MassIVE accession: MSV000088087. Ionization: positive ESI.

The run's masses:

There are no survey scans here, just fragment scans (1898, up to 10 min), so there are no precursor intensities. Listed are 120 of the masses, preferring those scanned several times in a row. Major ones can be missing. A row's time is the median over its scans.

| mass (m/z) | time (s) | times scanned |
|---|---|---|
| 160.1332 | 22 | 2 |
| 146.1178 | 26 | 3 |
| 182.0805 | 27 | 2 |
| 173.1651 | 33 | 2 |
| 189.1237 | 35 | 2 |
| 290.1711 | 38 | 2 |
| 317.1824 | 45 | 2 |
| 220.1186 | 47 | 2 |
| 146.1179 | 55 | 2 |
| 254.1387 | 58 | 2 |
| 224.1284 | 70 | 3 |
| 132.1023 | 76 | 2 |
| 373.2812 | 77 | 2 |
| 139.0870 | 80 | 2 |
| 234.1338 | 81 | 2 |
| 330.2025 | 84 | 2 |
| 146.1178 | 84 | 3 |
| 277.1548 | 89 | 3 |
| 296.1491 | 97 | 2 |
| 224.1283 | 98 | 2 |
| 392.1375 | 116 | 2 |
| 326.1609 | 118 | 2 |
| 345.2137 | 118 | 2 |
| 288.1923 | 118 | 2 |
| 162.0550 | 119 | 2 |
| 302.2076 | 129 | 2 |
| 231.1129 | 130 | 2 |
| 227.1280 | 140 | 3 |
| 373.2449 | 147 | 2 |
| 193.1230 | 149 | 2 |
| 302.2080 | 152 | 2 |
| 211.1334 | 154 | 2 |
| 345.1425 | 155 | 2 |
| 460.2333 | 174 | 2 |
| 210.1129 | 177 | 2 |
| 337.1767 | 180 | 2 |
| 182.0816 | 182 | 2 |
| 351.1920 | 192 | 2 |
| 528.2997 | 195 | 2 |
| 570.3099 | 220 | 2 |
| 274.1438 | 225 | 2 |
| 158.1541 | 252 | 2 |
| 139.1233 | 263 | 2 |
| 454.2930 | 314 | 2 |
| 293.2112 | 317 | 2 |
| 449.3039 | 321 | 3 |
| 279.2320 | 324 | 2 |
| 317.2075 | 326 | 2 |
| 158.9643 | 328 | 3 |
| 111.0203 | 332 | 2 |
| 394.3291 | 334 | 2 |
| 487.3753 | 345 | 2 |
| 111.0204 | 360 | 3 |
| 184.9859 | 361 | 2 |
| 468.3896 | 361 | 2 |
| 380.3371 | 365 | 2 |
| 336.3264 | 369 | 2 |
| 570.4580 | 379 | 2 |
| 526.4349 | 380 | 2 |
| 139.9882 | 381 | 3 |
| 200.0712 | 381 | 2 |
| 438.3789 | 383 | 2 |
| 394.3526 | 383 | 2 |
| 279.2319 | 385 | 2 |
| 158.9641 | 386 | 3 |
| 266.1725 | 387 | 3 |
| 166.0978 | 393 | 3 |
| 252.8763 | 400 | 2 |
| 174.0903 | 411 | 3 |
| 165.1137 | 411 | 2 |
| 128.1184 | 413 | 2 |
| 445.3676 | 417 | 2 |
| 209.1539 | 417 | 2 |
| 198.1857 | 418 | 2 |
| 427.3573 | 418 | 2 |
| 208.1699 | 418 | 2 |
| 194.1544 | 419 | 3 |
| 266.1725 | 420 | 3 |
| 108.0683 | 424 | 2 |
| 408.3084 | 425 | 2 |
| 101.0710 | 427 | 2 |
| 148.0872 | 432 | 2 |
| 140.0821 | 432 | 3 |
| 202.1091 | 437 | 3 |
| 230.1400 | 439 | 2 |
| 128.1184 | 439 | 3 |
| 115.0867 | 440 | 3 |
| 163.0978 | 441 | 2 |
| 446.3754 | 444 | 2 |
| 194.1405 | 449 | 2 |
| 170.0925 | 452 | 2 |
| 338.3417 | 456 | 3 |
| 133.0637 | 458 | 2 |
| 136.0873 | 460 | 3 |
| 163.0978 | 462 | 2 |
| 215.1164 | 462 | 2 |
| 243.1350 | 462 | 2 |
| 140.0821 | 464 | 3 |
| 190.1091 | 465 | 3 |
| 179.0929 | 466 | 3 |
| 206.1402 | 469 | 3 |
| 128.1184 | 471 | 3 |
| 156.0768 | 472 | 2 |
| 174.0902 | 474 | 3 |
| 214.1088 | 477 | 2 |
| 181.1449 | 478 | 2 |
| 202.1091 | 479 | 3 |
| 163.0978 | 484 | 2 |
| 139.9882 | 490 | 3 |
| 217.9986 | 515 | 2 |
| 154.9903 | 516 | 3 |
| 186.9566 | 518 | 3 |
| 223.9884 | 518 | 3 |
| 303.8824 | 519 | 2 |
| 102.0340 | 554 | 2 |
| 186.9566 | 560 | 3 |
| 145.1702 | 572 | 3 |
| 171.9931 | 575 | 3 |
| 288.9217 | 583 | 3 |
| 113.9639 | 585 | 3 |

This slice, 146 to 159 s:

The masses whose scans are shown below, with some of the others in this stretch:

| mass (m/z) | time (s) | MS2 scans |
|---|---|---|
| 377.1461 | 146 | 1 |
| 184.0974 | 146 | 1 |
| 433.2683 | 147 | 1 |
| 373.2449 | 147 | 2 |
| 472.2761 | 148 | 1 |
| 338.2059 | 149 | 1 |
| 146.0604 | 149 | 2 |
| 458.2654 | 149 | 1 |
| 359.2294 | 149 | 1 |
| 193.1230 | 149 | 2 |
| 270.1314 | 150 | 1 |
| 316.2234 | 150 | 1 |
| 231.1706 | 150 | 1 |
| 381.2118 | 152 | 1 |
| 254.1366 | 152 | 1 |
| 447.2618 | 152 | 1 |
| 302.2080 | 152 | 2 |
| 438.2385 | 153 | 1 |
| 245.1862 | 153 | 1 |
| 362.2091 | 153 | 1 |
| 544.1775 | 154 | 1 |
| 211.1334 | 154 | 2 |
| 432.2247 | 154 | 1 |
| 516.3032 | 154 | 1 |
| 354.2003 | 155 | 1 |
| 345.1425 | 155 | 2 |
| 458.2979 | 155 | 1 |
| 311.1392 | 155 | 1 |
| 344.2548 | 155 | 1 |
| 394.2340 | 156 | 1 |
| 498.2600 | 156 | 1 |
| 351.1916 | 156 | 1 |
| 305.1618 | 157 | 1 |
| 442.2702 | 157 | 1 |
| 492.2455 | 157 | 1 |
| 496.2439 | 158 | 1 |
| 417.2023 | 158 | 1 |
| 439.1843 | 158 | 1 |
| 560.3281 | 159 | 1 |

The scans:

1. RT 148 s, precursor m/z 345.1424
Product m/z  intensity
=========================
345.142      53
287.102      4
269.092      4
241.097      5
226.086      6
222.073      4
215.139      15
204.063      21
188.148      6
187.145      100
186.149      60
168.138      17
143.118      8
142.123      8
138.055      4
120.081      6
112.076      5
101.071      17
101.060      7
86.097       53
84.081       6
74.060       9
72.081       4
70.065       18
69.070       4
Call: Ion formula C16H22N2NaO5+; adduct and structure open. Another ion of the same compound would help confirm this.
Peak assignments:
  69.070 C5H9+
  70.065 C4H8N+
  72.081 C4H10N+
  74.060 C3H8NO+
  84.081 C5H10N+
  86.097 C5H12N+
  101.060 C5H9O2+
  101.071 C4H9N2O+
  112.076 C6H10NO+
  120.081 C8H10N+
  138.055 C7H8NO2+
  142.123 C8H16NO+
  143.118 C7H15N2O+
  168.138 C10H18NO+
  186.149 C10H20NO2+
  187.145 C9H19N2O2+
  204.063 C9H11NNaO3+
  215.139 C10H19N2O3+
  222.073 C9H13NNaO4+
  226.086 C14H12NO2+
  241.097 C14H13N2O2+
  345.142 precursor

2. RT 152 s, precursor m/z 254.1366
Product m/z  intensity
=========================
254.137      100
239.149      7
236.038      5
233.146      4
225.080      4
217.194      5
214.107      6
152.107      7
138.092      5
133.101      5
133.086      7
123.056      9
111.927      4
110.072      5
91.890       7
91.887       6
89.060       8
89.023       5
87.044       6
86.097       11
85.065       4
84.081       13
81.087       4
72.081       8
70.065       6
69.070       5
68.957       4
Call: Ion C11H21NNaO4+, likely [M+Na]+ of C11H21NO4; structure open. Another ion of the same compound would help confirm this.
Peak assignments:
  69.070 C5H9+
  70.065 C4H8N+
  72.081 C4H10N+
  84.081 C5H10N+
  85.065 C5H9O+
  86.097 C5H12N+
  87.044 C4H7O2+
  89.023 C3H5O3+
  89.060 C4H9O2+
  133.086 C6H13O3+
  133.101 C10H13+
  138.092 C8H12NO+
  152.107 C9H14NO+
  254.137 precursor

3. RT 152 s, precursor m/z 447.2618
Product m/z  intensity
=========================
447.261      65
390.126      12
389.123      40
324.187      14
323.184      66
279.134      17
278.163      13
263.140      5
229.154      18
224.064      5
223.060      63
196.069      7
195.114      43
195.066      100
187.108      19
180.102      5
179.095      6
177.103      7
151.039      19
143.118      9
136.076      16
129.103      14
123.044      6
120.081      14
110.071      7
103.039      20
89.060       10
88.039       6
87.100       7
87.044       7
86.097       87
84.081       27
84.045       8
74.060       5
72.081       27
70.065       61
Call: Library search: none. No confident formula. By mass alone: 143.118 C7H15N2O+, 136.076 C8H10NO+, 129.103 C6H13N2O+, 123.044 C7H7O2+, 120.081 C8H10N+, 110.071 C5H8N3+, 103.039 C4H7O3+, 89.060 C4H9O2+, 88.039 C3H6NO2+, 87.044 C4H7O2+, 86.097 C5H12N+, 84.081 C5H10N+, 84.045 C4H6NO+, 74.060 C3H8NO+, 72.081 C4H10N+, 70.065 C4H8N+. Possible markers: 136.076 (tyrosine immonium), 86.097 (leucine or isoleucine immonium), 84.081 (lysine or pipecolate immonium).

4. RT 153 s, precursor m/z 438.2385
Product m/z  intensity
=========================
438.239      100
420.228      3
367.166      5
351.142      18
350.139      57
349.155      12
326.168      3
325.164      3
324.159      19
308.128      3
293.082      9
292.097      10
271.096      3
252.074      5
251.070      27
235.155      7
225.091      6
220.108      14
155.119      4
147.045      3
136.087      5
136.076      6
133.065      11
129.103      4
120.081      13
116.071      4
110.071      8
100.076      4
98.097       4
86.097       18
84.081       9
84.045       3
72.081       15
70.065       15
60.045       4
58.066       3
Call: Tentatively Lunarine, O=C1CCC23C=CC(=O)NCCCCNCCCNC(=O)C=Cc4ccc(c2c4)OC3C1 (C25H31N3O4, [M+H]+).
Structure candidates for C25H31N3O4 [M+H]+, most likely first:
  Lunarine, O=C1CCC23C=CC(=O)NCCCCNCCCNC(=O)C=Cc4ccc(c2c4)OC3C1: 55%
  O=C1CCC23C=CC(=O)NCCCNCCCCNC(=O)C=Cc4ccc(c2c4)OC3C1: 7%
  O=C1C=Cc2ccc(O)c(c2)Oc2ccc(cc2)CCC(=O)NCCCNCCCCN1 (in silico): 5%
  something else: 33%
Peak assignments:
  58.066 C3H8N+
  60.045 C2H6NO+
  70.065 C4H8N+
  72.081 C4H10N+
  84.045 C4H6NO+
  84.081 C5H10N+
  86.097 C5H12N+
  98.097 C6H12N+
  100.076 C5H10NO+
  110.071 C5H8N3+
  116.071 C5H10NO2+
  120.081 C8H10N+
  129.103 C6H13N2O+
  133.065 C9H9O+
  136.076 C8H10NO+
  136.087 C7H10N3+
  147.045 C9H7O2+
  155.119 C8H15N2O+
  220.108 C11H14N3O2+
  225.091 C15H13O2+
  251.070 C16H11O3+
  271.096 C16H15O4+
  292.097 C18H14NO3+
  293.082 C18H13O4+
  308.128 C19H18NO3+
  324.159 C20H22NO3+
  349.155 C21H21N2O3+
  350.139 C21H20NO4+
  367.166 C21H23N2O4+
  420.228 C25H30N3O3+
  438.239 precursor

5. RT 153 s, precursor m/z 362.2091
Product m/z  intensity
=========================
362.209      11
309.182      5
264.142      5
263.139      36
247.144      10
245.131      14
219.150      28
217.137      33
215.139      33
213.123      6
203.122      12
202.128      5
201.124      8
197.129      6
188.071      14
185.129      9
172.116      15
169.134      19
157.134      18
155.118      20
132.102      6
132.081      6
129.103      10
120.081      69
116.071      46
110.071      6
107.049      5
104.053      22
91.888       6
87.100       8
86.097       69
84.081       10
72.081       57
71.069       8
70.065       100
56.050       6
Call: Ion C19H28N3O4+, likely [M+H]+ of C19H27N3O4; structure open.
Structure candidates for C19H27N3O4 [M+H]+, most likely first:
  Pro-Phe-Val, CC(C)C(NC(=O)C(Cc1ccccc1)NC(=O)C1CCCN1)C(=O)O: 9%
  Phe-Pro-Val, CC(C)C(NC(=O)C1CCCN1C(=O)C(N)Cc1ccccc1)C(=O)O: 3%
  something else: 88%
Peak assignments:
  56.050 C3H6N+
  70.065 C4H8N+
  72.081 C4H10N+
  84.081 C5H10N+
  86.097 C5H12N+
  107.049 C7H7O+
  110.071 C5H8N3+
  116.071 C5H10NO2+
  120.081 C8H10N+
  129.103 C6H13N2O+
  132.081 C9H10N+
  132.102 C6H14NO2+
  155.118 C8H15N2O+
  157.134 C8H17N2O+
  169.134 C9H17N2O+
  185.129 C9H17N2O2+
  188.071 C11H10NO2+
  197.129 C10H17N2O2+
  201.124 C9H17N2O3+
  213.123 C10H17N2O3+
  215.139 C10H19N2O3+
  219.150 C13H19N2O+
  247.144 C14H19N2O2+
  263.139 C14H19N2O3+
  309.182 C16H25N2O4+
  362.209 precursor

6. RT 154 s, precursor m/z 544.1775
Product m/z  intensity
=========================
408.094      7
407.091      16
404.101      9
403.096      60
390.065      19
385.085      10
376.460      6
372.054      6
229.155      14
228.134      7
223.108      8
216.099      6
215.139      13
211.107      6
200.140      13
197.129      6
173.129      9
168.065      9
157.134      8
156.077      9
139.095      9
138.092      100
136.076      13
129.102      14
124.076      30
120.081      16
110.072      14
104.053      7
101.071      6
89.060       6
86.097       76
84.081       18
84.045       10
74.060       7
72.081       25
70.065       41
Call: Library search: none. No confident formula. By mass alone: 173.129 C8H17N2O2+, 168.065 C8H10NO3+, 157.134 C8H17N2O+, 156.077 C6H10N3O2+, 138.092 C8H12NO+, 136.076 C8H10NO+, 129.102 C6H13N2O+, 124.076 C7H10NO+, 120.081 C8H10N+, 110.072 C5H8N3+, 101.071 C4H9N2O+, 89.060 C4H9O2+, 86.097 C5H12N+, 84.081 C5H10N+, 84.045 C4H6NO+, 74.060 C3H8NO+, 72.081 C4H10N+, 70.065 C4H8N+. Possible markers: 120.081 (phenylalanine immonium), 86.097 (leucine or isoleucine immonium), 84.081 (lysine or pipecolate immonium).

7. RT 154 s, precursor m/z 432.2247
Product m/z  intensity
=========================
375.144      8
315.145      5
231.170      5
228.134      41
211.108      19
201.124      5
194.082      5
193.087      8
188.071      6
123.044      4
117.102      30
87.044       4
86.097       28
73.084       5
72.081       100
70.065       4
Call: [M+H]+ of C21H29N5O5; probably CC(C)C(N)C(=O)NC(CCC(N)=O)C(=O)NC(Cc1c[nH]c2ccccc12)C(=O)O or a near isomer. Likely class: Polypeptides.
Peak assignments:
  70.065 C4H8N+
  72.081 C4H10N+
  86.097 C5H12N+
  87.044 C4H7O2+
  117.102 C5H13N2O+
  123.044 C7H7O2+
  188.071 C11H10NO2+
  193.087 C11H13O3+
  194.082 C10H12NO3+
  201.124 C9H17N2O3+
  211.108 C10H15N2O3+
  228.134 C10H18N3O3+
  231.170 C11H23N2O3+
  315.145 C16H19N4O3+

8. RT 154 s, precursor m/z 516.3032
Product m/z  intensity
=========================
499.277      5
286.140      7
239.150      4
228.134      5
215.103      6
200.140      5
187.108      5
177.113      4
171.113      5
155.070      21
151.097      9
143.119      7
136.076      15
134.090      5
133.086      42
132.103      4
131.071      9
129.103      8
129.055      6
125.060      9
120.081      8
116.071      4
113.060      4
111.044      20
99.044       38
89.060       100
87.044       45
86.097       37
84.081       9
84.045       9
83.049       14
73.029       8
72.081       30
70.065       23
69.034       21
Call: Best ion formula, uncertain: C22H46NO12+.
Peak assignments:
  69.034 C4H5O+
  73.029 C3H5O2+
  83.049 C5H7O+
  87.044 C4H7O2+
  89.060 C4H9O2+
  99.044 C5H7O2+
  111.044 C6H7O2+
  113.060 C6H9O2+
  125.060 C7H9O2+
  129.055 C6H9O3+
  131.071 C6H11O3+
  133.086 C6H13O3+
  151.097 C6H15O4+
  155.070 C8H11O3+
  177.113 C8H17O4+
  239.150 C10H23O6+

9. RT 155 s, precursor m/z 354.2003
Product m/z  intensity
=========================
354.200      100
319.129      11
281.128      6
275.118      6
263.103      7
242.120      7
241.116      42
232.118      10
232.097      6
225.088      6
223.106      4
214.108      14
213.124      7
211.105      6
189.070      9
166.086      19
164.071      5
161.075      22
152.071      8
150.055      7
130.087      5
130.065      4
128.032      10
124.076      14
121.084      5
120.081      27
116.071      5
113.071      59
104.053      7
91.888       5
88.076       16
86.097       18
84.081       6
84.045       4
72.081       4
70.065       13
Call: Ion C15H29N3NaO5+, likely [M+Na]+ of C15H29N3O5; structure open. Another ion of the same compound would help confirm this.
Peak assignments:
  70.065 C4H8N+
  72.081 C4H10N+
  84.045 C4H6NO+
  84.081 C5H10N+
  86.097 C5H12N+
  88.076 C4H10NO+
  113.071 C5H9N2O+
  116.071 C5H10NO2+
  120.081 C8H10N+
  124.076 C7H10NO+
  128.032 C3H7NNaO3+
  130.065 C9H8N+
  130.087 C6H12NO2+
  150.055 C8H8NO2+
  152.071 C8H10NO2+
  164.071 C9H10NO2+
  166.086 C9H12NO2+
  211.105 C8H16N2NaO3+
  213.124 C10H17N2O3+
  214.108 C10H16NO4+
  223.106 C9H16N2NaO3+
  232.118 C10H18NO5+
  241.116 C9H18N2NaO4+
  354.200 precursor

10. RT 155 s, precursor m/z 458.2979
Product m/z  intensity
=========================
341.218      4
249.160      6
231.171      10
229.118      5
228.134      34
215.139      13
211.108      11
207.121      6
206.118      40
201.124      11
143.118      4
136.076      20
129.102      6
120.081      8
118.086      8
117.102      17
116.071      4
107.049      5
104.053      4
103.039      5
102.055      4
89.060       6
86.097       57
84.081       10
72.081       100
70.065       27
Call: Ion C21H40N5O6+, likely [M+H]+ of C21H39N5O6; structure open.
Peak assignments:
  70.065 C4H8N+
  72.081 C4H10N+
  84.081 C5H10N+
  86.097 C5H12N+
  102.055 C4H8NO2+
  103.039 C4H7O3+
  107.049 C7H7O+
  116.071 C5H10NO2+
  117.102 C5H13N2O+
  118.086 C5H12NO2+
  120.081 C8H10N+
  129.102 C6H13N2O+
  136.076 C8H10NO+
  143.118 C7H15N2O+
  201.124 C9H17N2O3+
  206.118 C12H16NO2+
  211.108 C10H15N2O3+
  215.139 C10H19N2O3+
  228.134 C10H18N3O3+
  229.118 C10H17N2O4+
  231.171 C11H23N2O3+
  249.160 C14H21N2O2+
  341.218 C16H29N4O4+

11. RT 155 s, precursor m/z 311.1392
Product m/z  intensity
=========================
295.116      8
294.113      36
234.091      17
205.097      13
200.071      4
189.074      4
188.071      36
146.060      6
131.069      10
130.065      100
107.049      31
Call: [M+H]+ of C18H18N2O3; a weak lead is O=C(O)C(Cc1c[nH]c2ccccc12)NCc1ccc(O)cc1 or something close to it.
Structure candidates for C18H18N2O3 [M+H]+, most likely first:
  O=C(O)C(Cc1c[nH]c2ccccc12)NCc1ccc(O)cc1: 31%
  something else: 69%
Peak assignments:
  107.049 C7H7O+
  130.065 C9H8N+
  146.060 C9H8NO+
  188.071 C11H10NO2+
  200.071 C12H10NO2+
  205.097 C11H13N2O2+
  234.091 C16H12NO+
  294.113 C18H16NO3+

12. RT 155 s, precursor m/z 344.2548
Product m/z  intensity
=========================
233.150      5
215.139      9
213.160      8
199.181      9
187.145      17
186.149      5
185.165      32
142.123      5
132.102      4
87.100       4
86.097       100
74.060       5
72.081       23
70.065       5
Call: Ion C17H34N3O4+, likely [M+H]+ of C17H33N3O4; structure open.
Structure candidates for C17H33N3O4 [M+H]+, most likely first:
  Val-Ile-Ile, CCC(C)C(NC(=O)C(NC(=O)C(N)C(C)C)C(C)CC)C(=O)O: 6%
  Val-Ile-Leu, CCC(C)C(NC(=O)C(N)C(C)C)C(=O)NC(CC(C)C)C(=O)O: 4%
  Val-Leu-Ile, CCC(C)C(NC(=O)C(CC(C)C)NC(=O)C(N)C(C)C)C(=O)O: 3%
  something else: 87%
Peak assignments:
  70.065 C4H8N+
  72.081 C4H10N+
  74.060 C3H8NO+
  86.097 C5H12N+
  132.102 C6H14NO2+
  142.123 C8H16NO+
  185.165 C10H21N2O+
  186.149 C10H20NO2+
  187.145 C9H19N2O2+
  199.181 C11H23N2O+
  213.160 C11H21N2O2+
  215.139 C10H19N2O3+
  233.150 C10H21N2O4+

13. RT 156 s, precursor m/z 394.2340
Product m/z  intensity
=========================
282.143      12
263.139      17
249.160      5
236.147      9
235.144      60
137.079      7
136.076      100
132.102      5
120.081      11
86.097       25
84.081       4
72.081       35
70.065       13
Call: Ion C20H32N3O5+, likely [M+H]+ of C20H31N3O5; structure open.
Structure candidates for C20H31N3O5 [M+H]+, most likely first:
  Tyr-Val-Leu, CC(C)CC(NC(=O)C(NC(=O)C(N)Cc1ccc(O)cc1)C(C)C)C(=O)O: 7%
  Val-Tyr-Ile, CCC(C)C(NC(=O)C(Cc1ccc(O)cc1)NC(=O)C(N)C(C)C)C(=O)O: 3%
  something else: 90%
Peak assignments:
  70.065 C4H8N+
  72.081 C4H10N+
  84.081 C5H10N+
  86.097 C5H12N+
  120.081 C8H10N+
  132.102 C6H14NO2+
  136.076 C8H10NO+
  235.144 C13H19N2O2+
  249.160 C14H21N2O2+
  263.139 C14H19N2O3+

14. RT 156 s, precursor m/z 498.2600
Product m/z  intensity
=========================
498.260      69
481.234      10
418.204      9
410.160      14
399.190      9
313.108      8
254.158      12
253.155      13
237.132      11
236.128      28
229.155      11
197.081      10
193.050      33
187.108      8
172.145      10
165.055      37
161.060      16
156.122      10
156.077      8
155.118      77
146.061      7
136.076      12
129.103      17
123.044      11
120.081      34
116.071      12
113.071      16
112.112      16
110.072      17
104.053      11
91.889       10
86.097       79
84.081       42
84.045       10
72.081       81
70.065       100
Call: Best ion formula, uncertain: C27H36N3O6+.
Peak assignments:
  70.065 C4H8N+
  72.081 C4H10N+
  84.045 C4H6NO+
  84.081 C5H10N+
  86.097 C5H12N+
  110.072 C5H8N3+
  112.112 C7H14N+
  113.071 C5H9N2O+
  116.071 C5H10NO2+
  120.081 C8H10N+
  123.044 C7H7O2+
  129.103 C6H13N2O+
  136.076 C8H10NO+
  146.061 C9H8NO+
  155.118 C8H15N2O+
  156.077 C6H10N3O2+
  161.060 C10H9O2+
  165.055 C9H9O3+
  172.145 C8H18N3O+
  187.108 C8H15N2O3+
  193.050 C10H9O4+
  197.081 C10H13O4+
  229.155 C11H21N2O3+
  236.128 C13H18NO3+
  253.155 C13H21N2O3+
  313.108 C18H17O5+
  410.160 C23H24NO6+
  481.234 C27H33N2O6+
  498.260 precursor

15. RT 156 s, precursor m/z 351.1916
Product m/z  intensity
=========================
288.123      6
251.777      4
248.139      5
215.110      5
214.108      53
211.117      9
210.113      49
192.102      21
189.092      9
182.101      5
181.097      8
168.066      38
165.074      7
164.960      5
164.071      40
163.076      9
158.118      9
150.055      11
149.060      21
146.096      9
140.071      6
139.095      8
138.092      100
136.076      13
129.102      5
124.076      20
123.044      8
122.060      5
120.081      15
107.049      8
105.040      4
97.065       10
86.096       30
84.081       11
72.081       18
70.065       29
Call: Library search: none. Tentative formulas, best first: C18H27N2O5+ 0.79. The first would be C18H26N2O5 as [M+H]+. Assuming C18H27N2O5+: assigned ions: 288.123 C16H18NO4+, 214.108 C10H16NO4+, 210.113 C11H16NO3+, 192.102 C11H14NO2+, 189.092 C12H13O2+, 181.097 C9H13N2O2+, 168.066 C8H10NO3+, 164.071 C9H10NO2+, 163.076 C10H11O2+, 158.118 C8H16NO2+, 150.055 C8H8NO2+, 149.060 C9H9O2+, 146.096 C10H12N+, 140.071 C7H10NO2+, 138.092 C8H12NO+, 136.076 C8H10NO+, 129.102 C6H13N2O+, 124.076 C7H10NO+, 123.044 C7H7O2+, 122.060 C7H8NO+, 120.081 C8H10N+, 107.049 C7H7O+, 97.065 C6H9O+, 86.096 C5H12N+, 84.081 C5H10N+, 72.081 C4H10N+, 70.065 C4H8N+.

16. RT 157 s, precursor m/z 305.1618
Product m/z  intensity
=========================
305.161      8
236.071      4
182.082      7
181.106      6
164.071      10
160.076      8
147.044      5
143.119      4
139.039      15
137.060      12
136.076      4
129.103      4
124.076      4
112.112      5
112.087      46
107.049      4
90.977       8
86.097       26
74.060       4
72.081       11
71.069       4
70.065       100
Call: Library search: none. Tentative formulas, best first: C15H21N4O3+ 0.12. By mass alone: 112.112 C7H14N+, 112.087 C5H10N3+, 86.097 C5H12N+, 72.081 C4H10N+, 70.065 C4H8N+. Possible markers: 86.097 (leucine or isoleucine immonium), 70.065 (proline immonium).

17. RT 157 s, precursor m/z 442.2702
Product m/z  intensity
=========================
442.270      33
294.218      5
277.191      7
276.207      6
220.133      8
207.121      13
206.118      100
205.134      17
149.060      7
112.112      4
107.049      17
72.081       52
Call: Ion C25H36N3O4+, likely [M+H]+ of C25H35N3O4; structure open.
Structure candidates for C25H35N3O4 [M+H]+, most likely first:
  NCCCCN(CCCNC(=O)CCc1ccc(O)cc1)C(=O)CCc1ccc(O)cc1 (in silico): 17%
  O=C(CCc1ccc(O)cc1)NCCCCNCCCNC(=O)CCc1ccc(O)cc1 (in silico): 3%
  something else: 80%
Peak assignments:
  72.081 C4H10N+
  107.049 C7H7O+
  112.112 C7H14N+
  149.060 C9H9O2+
  205.134 C12H17N2O+
  206.118 C12H16NO2+
  220.133 C13H18NO2+
  276.207 C16H26N3O+
  277.191 C16H25N2O2+
  294.218 C16H28N3O2+
  442.270 precursor

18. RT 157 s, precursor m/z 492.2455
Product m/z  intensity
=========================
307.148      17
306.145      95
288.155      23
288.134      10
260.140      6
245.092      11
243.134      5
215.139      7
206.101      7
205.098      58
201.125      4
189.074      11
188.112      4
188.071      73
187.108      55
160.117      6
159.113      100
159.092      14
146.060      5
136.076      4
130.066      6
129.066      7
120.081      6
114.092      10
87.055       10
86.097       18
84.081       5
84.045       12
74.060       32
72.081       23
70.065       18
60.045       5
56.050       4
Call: Ion C23H34N5O7+, likely [M+H]+ of C23H33N5O7; structure open.
Structure candidates for C23H33N5O7 [M+H]+, most likely first:
  CC(C)C(NC(=O)C(N)CO)C(=O)NC(C(=O)NC(Cc1c[nH]c2ccccc12)C(=O)O)C(C)O (in silico): 21%
  something else: 79%
Peak assignments:
  56.050 C3H6N+
  60.045 C2H6NO+
  70.065 C4H8N+
  72.081 C4H10N+
  74.060 C3H8NO+
  84.045 C4H6NO+
  84.081 C5H10N+
  86.097 C5H12N+
  87.055 C3H7N2O+
  114.092 C6H12NO+
  120.081 C8H10N+
  129.066 C5H9N2O2+
  130.066 C9H8N+
  136.076 C8H10NO+
  146.060 C9H8NO+
  159.092 C10H11N2+
  159.113 C7H15N2O2+
  187.108 C8H15N2O3+
  188.071 C11H10NO2+
  201.125 C9H17N2O3+
  205.098 C11H13N2O2+
  215.139 C10H19N2O3+
  243.134 C11H19N2O4+
  245.092 C13H13N2O3+
  260.140 C14H18N3O2+
  288.134 C15H18N3O3+
  288.155 C12H22N3O5+
  306.145 C15H20N3O4+

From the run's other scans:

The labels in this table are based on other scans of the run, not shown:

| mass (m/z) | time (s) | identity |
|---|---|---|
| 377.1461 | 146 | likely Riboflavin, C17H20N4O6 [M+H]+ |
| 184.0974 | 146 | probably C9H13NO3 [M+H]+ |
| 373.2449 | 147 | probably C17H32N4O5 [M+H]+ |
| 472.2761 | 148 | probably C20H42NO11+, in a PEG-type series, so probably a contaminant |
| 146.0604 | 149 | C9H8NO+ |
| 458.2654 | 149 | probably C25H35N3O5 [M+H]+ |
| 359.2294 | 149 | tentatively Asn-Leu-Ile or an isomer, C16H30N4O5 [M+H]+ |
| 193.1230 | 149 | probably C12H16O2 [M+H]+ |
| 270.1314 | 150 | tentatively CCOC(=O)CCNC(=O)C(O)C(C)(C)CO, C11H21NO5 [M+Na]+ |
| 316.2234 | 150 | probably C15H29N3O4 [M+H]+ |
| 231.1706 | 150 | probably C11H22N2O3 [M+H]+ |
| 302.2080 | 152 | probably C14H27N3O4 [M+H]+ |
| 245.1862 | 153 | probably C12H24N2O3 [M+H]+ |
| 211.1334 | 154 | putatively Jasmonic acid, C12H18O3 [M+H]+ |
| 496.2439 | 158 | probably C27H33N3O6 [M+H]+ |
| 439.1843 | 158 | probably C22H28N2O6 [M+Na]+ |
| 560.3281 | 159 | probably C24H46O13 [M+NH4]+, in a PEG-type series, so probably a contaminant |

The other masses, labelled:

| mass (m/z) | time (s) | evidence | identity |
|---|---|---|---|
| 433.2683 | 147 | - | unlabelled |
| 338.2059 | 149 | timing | probably [M+Na]+ of the molecule that gives 316.2234 (C15H29N3O4) |
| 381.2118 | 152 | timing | probably [M+Na]+ of the molecule that gives 359.2294 (tentatively Asn-Leu-Ile or an isomer) |
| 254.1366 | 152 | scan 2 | probably C11H21NO4 [M+Na]+ |
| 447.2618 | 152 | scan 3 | unlabelled |
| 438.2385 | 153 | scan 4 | tentatively Lunarine, C25H31N3O4 [M+H]+ |
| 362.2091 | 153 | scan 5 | probably C19H27N3O4 [M+H]+ |
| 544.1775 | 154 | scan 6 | unlabelled |
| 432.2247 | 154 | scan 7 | likely CC(C)C(N)C(=O)NC(CCC(N)=O)C(=O)NC(Cc1c[nH]c2ccccc12)C(=O)O or an isomer, C21H29N5O5 [M+H]+ |
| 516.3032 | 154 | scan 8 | tentatively C22H46NO12+, in a PEG-type series, so probably a contaminant |
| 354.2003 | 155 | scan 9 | probably C15H29N3O5 [M+Na]+ |
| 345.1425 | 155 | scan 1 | probably C16H22N2NaO5+ |
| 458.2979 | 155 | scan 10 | probably C21H39N5O6 [M+H]+ |
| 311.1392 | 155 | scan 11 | tentatively O=C(O)C(Cc1c[nH]c2ccccc12)NCc1ccc(O)cc1 or an isomer, C18H18N2O3 [M+H]+ |
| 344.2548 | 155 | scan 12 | probably C17H33N3O4 [M+H]+ |
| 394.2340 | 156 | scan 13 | probably C20H31N3O5 [M+H]+ |
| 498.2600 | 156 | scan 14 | tentatively C27H36N3O6+ |
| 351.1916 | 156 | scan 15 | unlabelled |
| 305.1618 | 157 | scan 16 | unlabelled |
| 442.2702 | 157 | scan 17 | probably C25H35N3O4 [M+H]+ |
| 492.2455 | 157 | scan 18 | probably C23H33N5O7 [M+H]+ |
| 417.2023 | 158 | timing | probably [M+H]+ of the molecule that gives 439.1843 (C22H28N2O6) |

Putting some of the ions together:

- At 149 s, 2 masses probably come from one molecule, tentatively Asn-Leu-Ile or an isomer (C16H30N4O5): 359.2294 [M+H]+ and 381.2118 [M+Na]+.
- At 150 s, 2 masses probably come from one molecule, C15H29N3O4: 316.2234 [M+H]+ and 338.2059 [M+Na]+.
- At 158 s, 2 masses probably come from one molecule, C22H28N2O6: 439.1843 [M+Na]+ and 417.2023 [M+H]+.